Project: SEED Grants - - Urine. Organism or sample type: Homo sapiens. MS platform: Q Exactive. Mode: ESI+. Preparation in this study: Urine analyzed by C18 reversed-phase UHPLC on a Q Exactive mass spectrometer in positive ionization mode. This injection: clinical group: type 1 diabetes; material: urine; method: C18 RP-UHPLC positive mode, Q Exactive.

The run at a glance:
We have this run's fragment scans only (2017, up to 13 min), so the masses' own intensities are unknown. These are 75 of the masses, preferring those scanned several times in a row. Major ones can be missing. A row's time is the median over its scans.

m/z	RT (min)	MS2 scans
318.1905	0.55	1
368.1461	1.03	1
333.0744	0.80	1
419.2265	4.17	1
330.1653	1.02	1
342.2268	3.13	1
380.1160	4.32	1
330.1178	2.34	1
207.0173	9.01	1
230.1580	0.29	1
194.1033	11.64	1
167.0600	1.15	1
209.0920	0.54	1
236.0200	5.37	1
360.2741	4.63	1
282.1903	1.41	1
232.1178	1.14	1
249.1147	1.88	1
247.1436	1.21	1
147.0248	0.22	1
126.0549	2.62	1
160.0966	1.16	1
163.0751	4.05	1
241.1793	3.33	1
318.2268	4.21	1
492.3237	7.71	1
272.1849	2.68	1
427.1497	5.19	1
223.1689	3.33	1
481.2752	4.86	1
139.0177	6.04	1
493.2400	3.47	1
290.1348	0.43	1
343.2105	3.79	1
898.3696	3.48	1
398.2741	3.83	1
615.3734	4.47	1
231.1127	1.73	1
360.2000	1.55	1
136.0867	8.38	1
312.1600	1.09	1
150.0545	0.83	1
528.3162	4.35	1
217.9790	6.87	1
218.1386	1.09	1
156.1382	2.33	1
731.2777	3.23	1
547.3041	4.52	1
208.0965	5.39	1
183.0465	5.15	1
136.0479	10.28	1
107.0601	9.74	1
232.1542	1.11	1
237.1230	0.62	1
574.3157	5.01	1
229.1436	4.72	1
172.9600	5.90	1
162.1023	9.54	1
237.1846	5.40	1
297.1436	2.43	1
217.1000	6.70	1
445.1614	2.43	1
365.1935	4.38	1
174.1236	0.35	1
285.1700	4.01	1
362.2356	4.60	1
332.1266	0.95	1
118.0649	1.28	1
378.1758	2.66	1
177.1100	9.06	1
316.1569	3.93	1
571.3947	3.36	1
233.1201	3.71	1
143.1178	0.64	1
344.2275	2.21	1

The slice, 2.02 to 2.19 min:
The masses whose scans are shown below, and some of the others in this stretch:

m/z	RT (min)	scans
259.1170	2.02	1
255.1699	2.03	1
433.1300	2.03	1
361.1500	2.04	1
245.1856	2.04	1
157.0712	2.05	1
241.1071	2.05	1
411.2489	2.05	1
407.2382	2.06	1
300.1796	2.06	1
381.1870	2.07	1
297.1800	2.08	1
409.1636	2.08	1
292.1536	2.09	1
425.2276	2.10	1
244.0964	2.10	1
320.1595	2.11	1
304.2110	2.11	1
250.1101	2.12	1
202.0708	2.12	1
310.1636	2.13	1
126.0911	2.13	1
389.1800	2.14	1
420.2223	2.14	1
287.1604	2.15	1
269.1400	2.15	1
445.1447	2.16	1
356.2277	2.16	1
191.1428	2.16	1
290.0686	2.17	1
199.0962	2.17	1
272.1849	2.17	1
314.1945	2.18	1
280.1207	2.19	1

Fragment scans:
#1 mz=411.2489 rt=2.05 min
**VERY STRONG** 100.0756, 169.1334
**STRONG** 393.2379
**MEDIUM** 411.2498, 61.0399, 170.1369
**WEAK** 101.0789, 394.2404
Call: Ion formula probably C21H35N2O6+.
Peak formulas, by exact mass: m/z 100.0756 C5H10NO+; m/z 169.1334 C9H17N2O+; m/z 393.2379 C21H33N2O5+ loss of H2O; m/z 411.2498 precursor

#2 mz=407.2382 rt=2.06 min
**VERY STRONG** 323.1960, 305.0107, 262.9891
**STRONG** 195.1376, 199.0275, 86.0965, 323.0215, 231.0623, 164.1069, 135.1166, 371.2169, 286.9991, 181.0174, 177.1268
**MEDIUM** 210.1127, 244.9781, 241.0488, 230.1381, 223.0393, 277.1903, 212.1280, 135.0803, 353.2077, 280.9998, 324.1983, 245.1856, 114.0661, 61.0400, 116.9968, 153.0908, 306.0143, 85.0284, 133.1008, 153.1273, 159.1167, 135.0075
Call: Neutral losses: 2 H2O to 371.2169. By mass alone: 164.1069 C10H14NO+, 159.1167 C12H15+, 153.1273 C10H17O+, 135.1166 C10H15+, 135.0803 C9H11O+, 133.1008 C10H13+, 114.0661 C4H8N3O+, 86.0965 C5H12N+, 85.0284 C4H5O2+. Formula: undetermined. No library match.

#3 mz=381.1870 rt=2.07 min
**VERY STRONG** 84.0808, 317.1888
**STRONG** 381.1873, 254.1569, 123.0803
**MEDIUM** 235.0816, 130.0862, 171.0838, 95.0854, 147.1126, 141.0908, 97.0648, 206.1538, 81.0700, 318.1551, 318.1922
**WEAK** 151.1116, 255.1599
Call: By mass alone: 147.1126 C6H15N2O2+, 130.0862 C6H12NO2+, 123.0803 C8H11O+, 97.0648 C6H9O+, 95.0854 C7H11+, 84.0808 C5H10N+, 81.0700 C6H9+. Formula candidates: C16H33N2O4S2+, score 0.38. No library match.

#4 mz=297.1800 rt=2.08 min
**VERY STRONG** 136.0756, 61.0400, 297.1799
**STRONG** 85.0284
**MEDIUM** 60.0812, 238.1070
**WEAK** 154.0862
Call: Formula candidates: C15H25N2O4+, score 0.89. Top candidate: [M+H]+ of C15H24N2O4. Assuming C15H25N2O4+: fragment formulas: 238.1070 C12H16NO4+, 154.0862 C8H12NO2+, 136.0756 C8H10NO+, 85.0284 C4H5O2+, 60.0812 C3H10N+. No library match.

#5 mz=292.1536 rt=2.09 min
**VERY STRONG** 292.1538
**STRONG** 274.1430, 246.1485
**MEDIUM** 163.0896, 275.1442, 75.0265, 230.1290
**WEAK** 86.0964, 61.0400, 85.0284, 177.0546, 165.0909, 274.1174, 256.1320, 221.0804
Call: C16H22NO4+; most likely C16H21NO4 as [M+H]+. No structure assigned.
Possible structures for C16H21NO4 [M+H]+ (probability): 0.20 O=C1CC2CC3C(=O)C4(O)N5CCCC13C4(C2)C(O)CC5; 0.04 O=C1C=C2C(O)(CCCN3CCC4=CCC(O)CC423)CO1; 0.76 other
Peak formulas, by exact mass: m/z 85.0284 C4H5O2+; m/z 86.0964 C5H12N+; m/z 165.0909 C10H13O2+ loss of C6H9NO2; m/z 177.0546 C10H9O3+ loss of C6H13NO; m/z 221.0804 C12H13O4+ loss of C4H9N; m/z 230.1290 C15H18O2+•; m/z 246.1485 C15H20NO2+ loss of CH2O2; m/z 256.1320 C16H18NO2+ loss of 2 H2O; m/z 274.1430 C16H20NO3+ loss of H2O; m/z 292.1538 precursor

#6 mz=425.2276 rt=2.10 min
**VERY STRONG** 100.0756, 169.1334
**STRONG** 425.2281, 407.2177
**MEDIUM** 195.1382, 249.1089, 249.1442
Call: Neutral losses: H2O to 407.2177. Formula candidates: C21H33N2O7+, score 0.83. Top candidate: [M+H]+ of C21H32N2O7. Assuming C21H33N2O7+: fragments: 407.2177 C21H31N2O6+, 249.1442 C10H21N2O5+, 249.1089 C9H17N2O6+, 195.1382 C12H19O2+, 169.1334 C9H17N2O+, 100.0756 C5H10NO+. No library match.

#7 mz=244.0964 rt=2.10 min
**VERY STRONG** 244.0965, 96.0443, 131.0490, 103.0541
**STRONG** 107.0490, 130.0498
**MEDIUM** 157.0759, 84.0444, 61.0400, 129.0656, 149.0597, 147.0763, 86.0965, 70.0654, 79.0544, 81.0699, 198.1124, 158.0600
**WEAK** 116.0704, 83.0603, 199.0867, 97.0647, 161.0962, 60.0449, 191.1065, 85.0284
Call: C14H14NO3+; most likely C14H14NO3 as [M]+. No structure assigned.
Possible structures for C14H14NO3 [M]+ (probability): 0.46 2-(3-hydroxypyridin-1-ium-1-yl)-3-phenylpropanoate, O=C(O)C(Cc1ccccc1)[n+]1cccc(O)c1; 0.54 other
Peak formulas, by exact mass: m/z 60.0449 C2H6NO+ loss of C12H8O2; m/z 70.0654 C4H8N+ loss of C10H6O3; m/z 79.0544 C6H7+ loss of C8H7NO3; m/z 81.0699 C6H9+ loss of C8H5NO3; m/z 84.0444 C4H6NO+ loss of C10H8O2; m/z 85.0284 C4H5O2+ loss of C10H9NO; m/z 96.0443 C5H6NO+ loss of C9H8O2; m/z 97.0647 C6H9O+ loss of C8H5NO2; m/z 103.0541 C8H7+ loss of C6H7NO3; m/z 107.0490 C7H7O+ loss of C7H7NO2; m/z 130.0498 C5H8NO3+ loss of C9H6; m/z 131.0490 C9H7O+ loss of C5H7NO2; m/z 149.0597 C9H9O2+ loss of C5H5NO; m/z 158.0600 C10H8NO+ loss of C4H6O2; m/z 161.0962 C11H13O+ loss of C3HNO2; m/z 244.0965 precursor

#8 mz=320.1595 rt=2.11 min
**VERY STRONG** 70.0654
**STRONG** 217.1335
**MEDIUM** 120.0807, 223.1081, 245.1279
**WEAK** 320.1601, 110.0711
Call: [M+H]+ of C16H21N3O4; probably Pro-Phe-Gly, O=C(O)CNC(=O)C(Cc1ccccc1)NC(=O)C1CCCN1 or a near isomer. Class: Polypeptides.
Peak formulas, by exact mass: m/z 70.0654 C4H8N+; m/z 110.0711 C5H8N3+; m/z 120.0807 C8H10N+; m/z 217.1335 C13H17N2O+ loss of C3H5NO3; m/z 223.1081 C11H15N2O3+ loss of C5H7NO; m/z 245.1279 C14H17N2O2+ loss of C2H5NO2; m/z 320.1601 precursor

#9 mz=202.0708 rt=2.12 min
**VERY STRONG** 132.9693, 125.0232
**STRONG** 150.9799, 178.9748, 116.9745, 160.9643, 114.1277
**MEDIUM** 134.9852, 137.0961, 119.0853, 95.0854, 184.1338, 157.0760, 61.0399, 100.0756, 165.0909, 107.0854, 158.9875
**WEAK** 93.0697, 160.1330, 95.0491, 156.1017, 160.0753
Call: Ion formula probably C8H12NO5+. The call may need more than this one scan. Much of the strong signal is not assigned to this ion.

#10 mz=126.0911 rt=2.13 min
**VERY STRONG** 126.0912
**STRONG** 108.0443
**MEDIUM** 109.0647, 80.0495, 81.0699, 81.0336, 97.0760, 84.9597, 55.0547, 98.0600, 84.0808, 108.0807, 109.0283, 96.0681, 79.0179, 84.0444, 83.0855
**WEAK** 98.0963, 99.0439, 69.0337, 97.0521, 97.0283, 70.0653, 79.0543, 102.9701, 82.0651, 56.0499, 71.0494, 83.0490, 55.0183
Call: The ion is C7H12NO+. Possibly formed in the source.
Peak formulas, by exact mass: m/z 55.0183 C3H3O+ loss of C4H9N; m/z 55.0547 C4H7+ loss of C3H5NO; m/z 56.0499 C3H6N+ loss of C4H6O; m/z 69.0337 C4H5O+ loss of C3H7N; m/z 70.0653 C4H8N+ loss of C3H4O; m/z 71.0494 C4H7O+ loss of C3H5N; m/z 79.0543 C6H7+ loss of CH5NO; m/z 80.0495 C5H6N+ loss of C2H6O; m/z 81.0336 C5H5O+ loss of C2H7N; m/z 81.0699 C6H9+ loss of CH3NO; m/z 82.0651 C5H8N+ loss of C2H4O; m/z 83.0490 C5H7O+ loss of C2H5N; m/z 83.0855 C6H11+ loss of HNCO; m/z 84.0444 C4H6NO+ loss of C3H6; m/z 84.0808 C5H10N+ loss of C2H2O; m/z 98.0600 C5H8NO+ loss of C2H4; m/z 98.0963 C6H12N+ loss of CO; m/z 108.0807 C7H10N+ loss of H2O; m/z 109.0647 C7H9O+ loss of NH3; m/z 126.0912 precursor

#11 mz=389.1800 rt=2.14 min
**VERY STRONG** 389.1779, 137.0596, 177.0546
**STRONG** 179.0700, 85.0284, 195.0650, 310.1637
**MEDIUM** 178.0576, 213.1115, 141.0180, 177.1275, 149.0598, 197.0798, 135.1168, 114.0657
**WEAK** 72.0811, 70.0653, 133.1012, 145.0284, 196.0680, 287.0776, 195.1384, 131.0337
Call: Ion formula probably C18H29O9+. Another ion of the same compound would help confirm this.
Peak formulas, by exact mass: m/z 85.0284 C4H5O2+; m/z 131.0337 C5H7O4+; m/z 133.1012 C10H13+; m/z 135.1168 C10H15+; m/z 137.0596 C8H9O2+; m/z 141.0180 C6H5O4+; m/z 145.0284 C9H5O2+; m/z 149.0598 C9H9O2+; m/z 177.0546 C10H9O3+; m/z 177.1275 C12H17O+; m/z 179.0700 C10H11O3+; m/z 195.0650 C10H11O4+ loss of C8H18O5; m/z 195.1384 C12H19O2+ loss of C6H10O7; m/z 197.0798 C10H13O4+ loss of C8H16O5; m/z 213.1115 C11H17O4+ loss of C7H12O5; m/z 389.1779 precursor

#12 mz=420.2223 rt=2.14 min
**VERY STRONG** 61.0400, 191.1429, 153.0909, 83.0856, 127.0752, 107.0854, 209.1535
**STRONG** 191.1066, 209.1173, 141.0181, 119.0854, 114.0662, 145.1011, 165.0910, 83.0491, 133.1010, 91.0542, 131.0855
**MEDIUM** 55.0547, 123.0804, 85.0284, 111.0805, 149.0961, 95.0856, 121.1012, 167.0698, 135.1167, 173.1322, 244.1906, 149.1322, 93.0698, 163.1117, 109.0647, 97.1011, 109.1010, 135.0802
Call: C19H34NO9+; most likely C19H30O9 as [M+NH4]+. No structure assigned.
Peak formulas, by exact mass: m/z 55.0547 C4H7+; m/z 83.0491 C5H7O+; m/z 83.0856 C6H11+; m/z 85.0284 C4H5O2+; m/z 91.0542 C7H7+; m/z 93.0698 C7H9+; m/z 95.0856 C7H11+; m/z 97.1011 C7H13+; m/z 107.0854 C8H11+; m/z 109.0647 C7H9O+; m/z 109.1010 C8H13+; m/z 111.0805 C7H11O+; m/z 119.0854 C9H11+; m/z 121.1012 C9H13+; m/z 123.0804 C8H11O+; m/z 127.0752 C7H11O2+; m/z 131.0855 C10H11+; m/z 133.1010 C10H13+; m/z 135.0802 C9H11O+; m/z 135.1167 C10H15+; m/z 141.0181 C6H5O4+; m/z 145.1011 C11H13+; m/z 149.0961 C10H13O+; m/z 149.1322 C11H17+; m/z 153.0909 C9H13O2+; m/z 163.1117 C11H15O+; m/z 165.0910 C10H13O2+; m/z 167.0698 C9H11O3+; m/z 173.1322 C13H17+; m/z 191.1066 C12H15O2+; m/z 191.1429 C13H19O+; m/z 209.1173 C12H17O3+; m/z 209.1535 C13H21O2+; m/z 244.1906 C13H26NO3+ loss of C6H8O6

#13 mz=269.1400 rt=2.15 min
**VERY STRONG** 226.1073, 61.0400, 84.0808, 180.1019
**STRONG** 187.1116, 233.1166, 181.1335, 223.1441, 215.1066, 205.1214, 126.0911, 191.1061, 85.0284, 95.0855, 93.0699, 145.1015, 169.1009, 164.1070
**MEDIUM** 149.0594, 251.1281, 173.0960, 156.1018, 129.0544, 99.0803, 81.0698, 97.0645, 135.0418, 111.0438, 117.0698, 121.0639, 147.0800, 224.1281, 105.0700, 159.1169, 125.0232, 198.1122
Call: By mass alone: 164.1070 C10H14NO+, 159.1169 C12H15+, 145.1015 C11H13+, 125.0232 C6H5O3+, 117.0698 C9H9+, 105.0700 C8H9+, 95.0855 C7H11+, 93.0699 C7H9+, 85.0284 C4H5O2+, 84.0808 C5H10N+, 81.0698 C6H9+. Formula: undetermined. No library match.

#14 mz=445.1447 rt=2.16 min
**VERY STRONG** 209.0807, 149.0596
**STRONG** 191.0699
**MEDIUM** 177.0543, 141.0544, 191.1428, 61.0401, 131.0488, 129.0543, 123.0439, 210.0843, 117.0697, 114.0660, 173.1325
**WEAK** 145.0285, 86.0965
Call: Ion formula probably C18H25N2O11+. Another ion of the same compound would help confirm this.
Peak formulas, by exact mass: m/z 86.0965 C5H12N+; m/z 117.0697 C9H9+; m/z 123.0439 C7H7O2+; m/z 129.0543 C6H9O3+; m/z 131.0488 C9H7O+; m/z 141.0544 C7H9O3+; m/z 145.0285 C9H5O2+; m/z 149.0596 C9H9O2+; m/z 173.1325 C13H17+; m/z 177.0543 C10H9O3+; m/z 191.0699 C11H11O3+; m/z 191.1428 C13H19O+; m/z 209.0807 C11H13O4+

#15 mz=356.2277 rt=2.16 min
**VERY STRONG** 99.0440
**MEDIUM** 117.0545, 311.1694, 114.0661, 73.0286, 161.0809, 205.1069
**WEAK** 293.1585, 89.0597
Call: Ion formula probably C15H34NO8+.
Peak formulas, by exact mass: m/z 73.0286 C3H5O2+; m/z 89.0597 C4H9O2+; m/z 99.0440 C5H7O2+; m/z 117.0545 C5H9O3+; m/z 161.0809 C7H13O4+; m/z 293.1585 C13H25O7+; m/z 311.1694 C13H27O8+ loss of C2H7N

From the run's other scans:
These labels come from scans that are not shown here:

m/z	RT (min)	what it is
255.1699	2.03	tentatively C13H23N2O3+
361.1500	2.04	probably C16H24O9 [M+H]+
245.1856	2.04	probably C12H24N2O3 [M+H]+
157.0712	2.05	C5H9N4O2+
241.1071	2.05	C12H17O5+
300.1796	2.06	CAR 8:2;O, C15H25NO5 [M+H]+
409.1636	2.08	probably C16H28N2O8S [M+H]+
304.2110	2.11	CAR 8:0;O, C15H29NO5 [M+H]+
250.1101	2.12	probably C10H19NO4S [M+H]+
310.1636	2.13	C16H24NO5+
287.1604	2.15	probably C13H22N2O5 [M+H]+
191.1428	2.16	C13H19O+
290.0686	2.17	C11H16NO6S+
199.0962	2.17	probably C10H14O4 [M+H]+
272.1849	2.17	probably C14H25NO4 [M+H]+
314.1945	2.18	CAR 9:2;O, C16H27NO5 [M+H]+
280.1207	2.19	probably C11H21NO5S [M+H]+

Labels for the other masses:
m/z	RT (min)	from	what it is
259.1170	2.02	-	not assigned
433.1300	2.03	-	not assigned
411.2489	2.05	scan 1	tentatively C21H35N2O6+
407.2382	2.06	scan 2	not assigned
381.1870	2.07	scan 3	not assigned
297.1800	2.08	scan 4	not assigned
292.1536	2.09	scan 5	probably C16H21NO4 [M+H]+
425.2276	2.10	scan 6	not assigned
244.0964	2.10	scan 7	probably C14H14NO3 [M]+
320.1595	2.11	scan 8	likely Pro-Phe-Gly or an isomer, C16H21N3O4 [M+H]+
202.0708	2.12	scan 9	tentatively C8H12NO5+ (the spectrum may be mixed)
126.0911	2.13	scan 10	C7H12NO+
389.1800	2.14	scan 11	tentatively C18H29O9+
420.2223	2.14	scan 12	probably C19H30O9 [M+NH4]+
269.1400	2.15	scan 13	not assigned
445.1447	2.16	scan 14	tentatively C18H25N2O11+
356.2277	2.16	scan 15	tentatively C15H34NO8+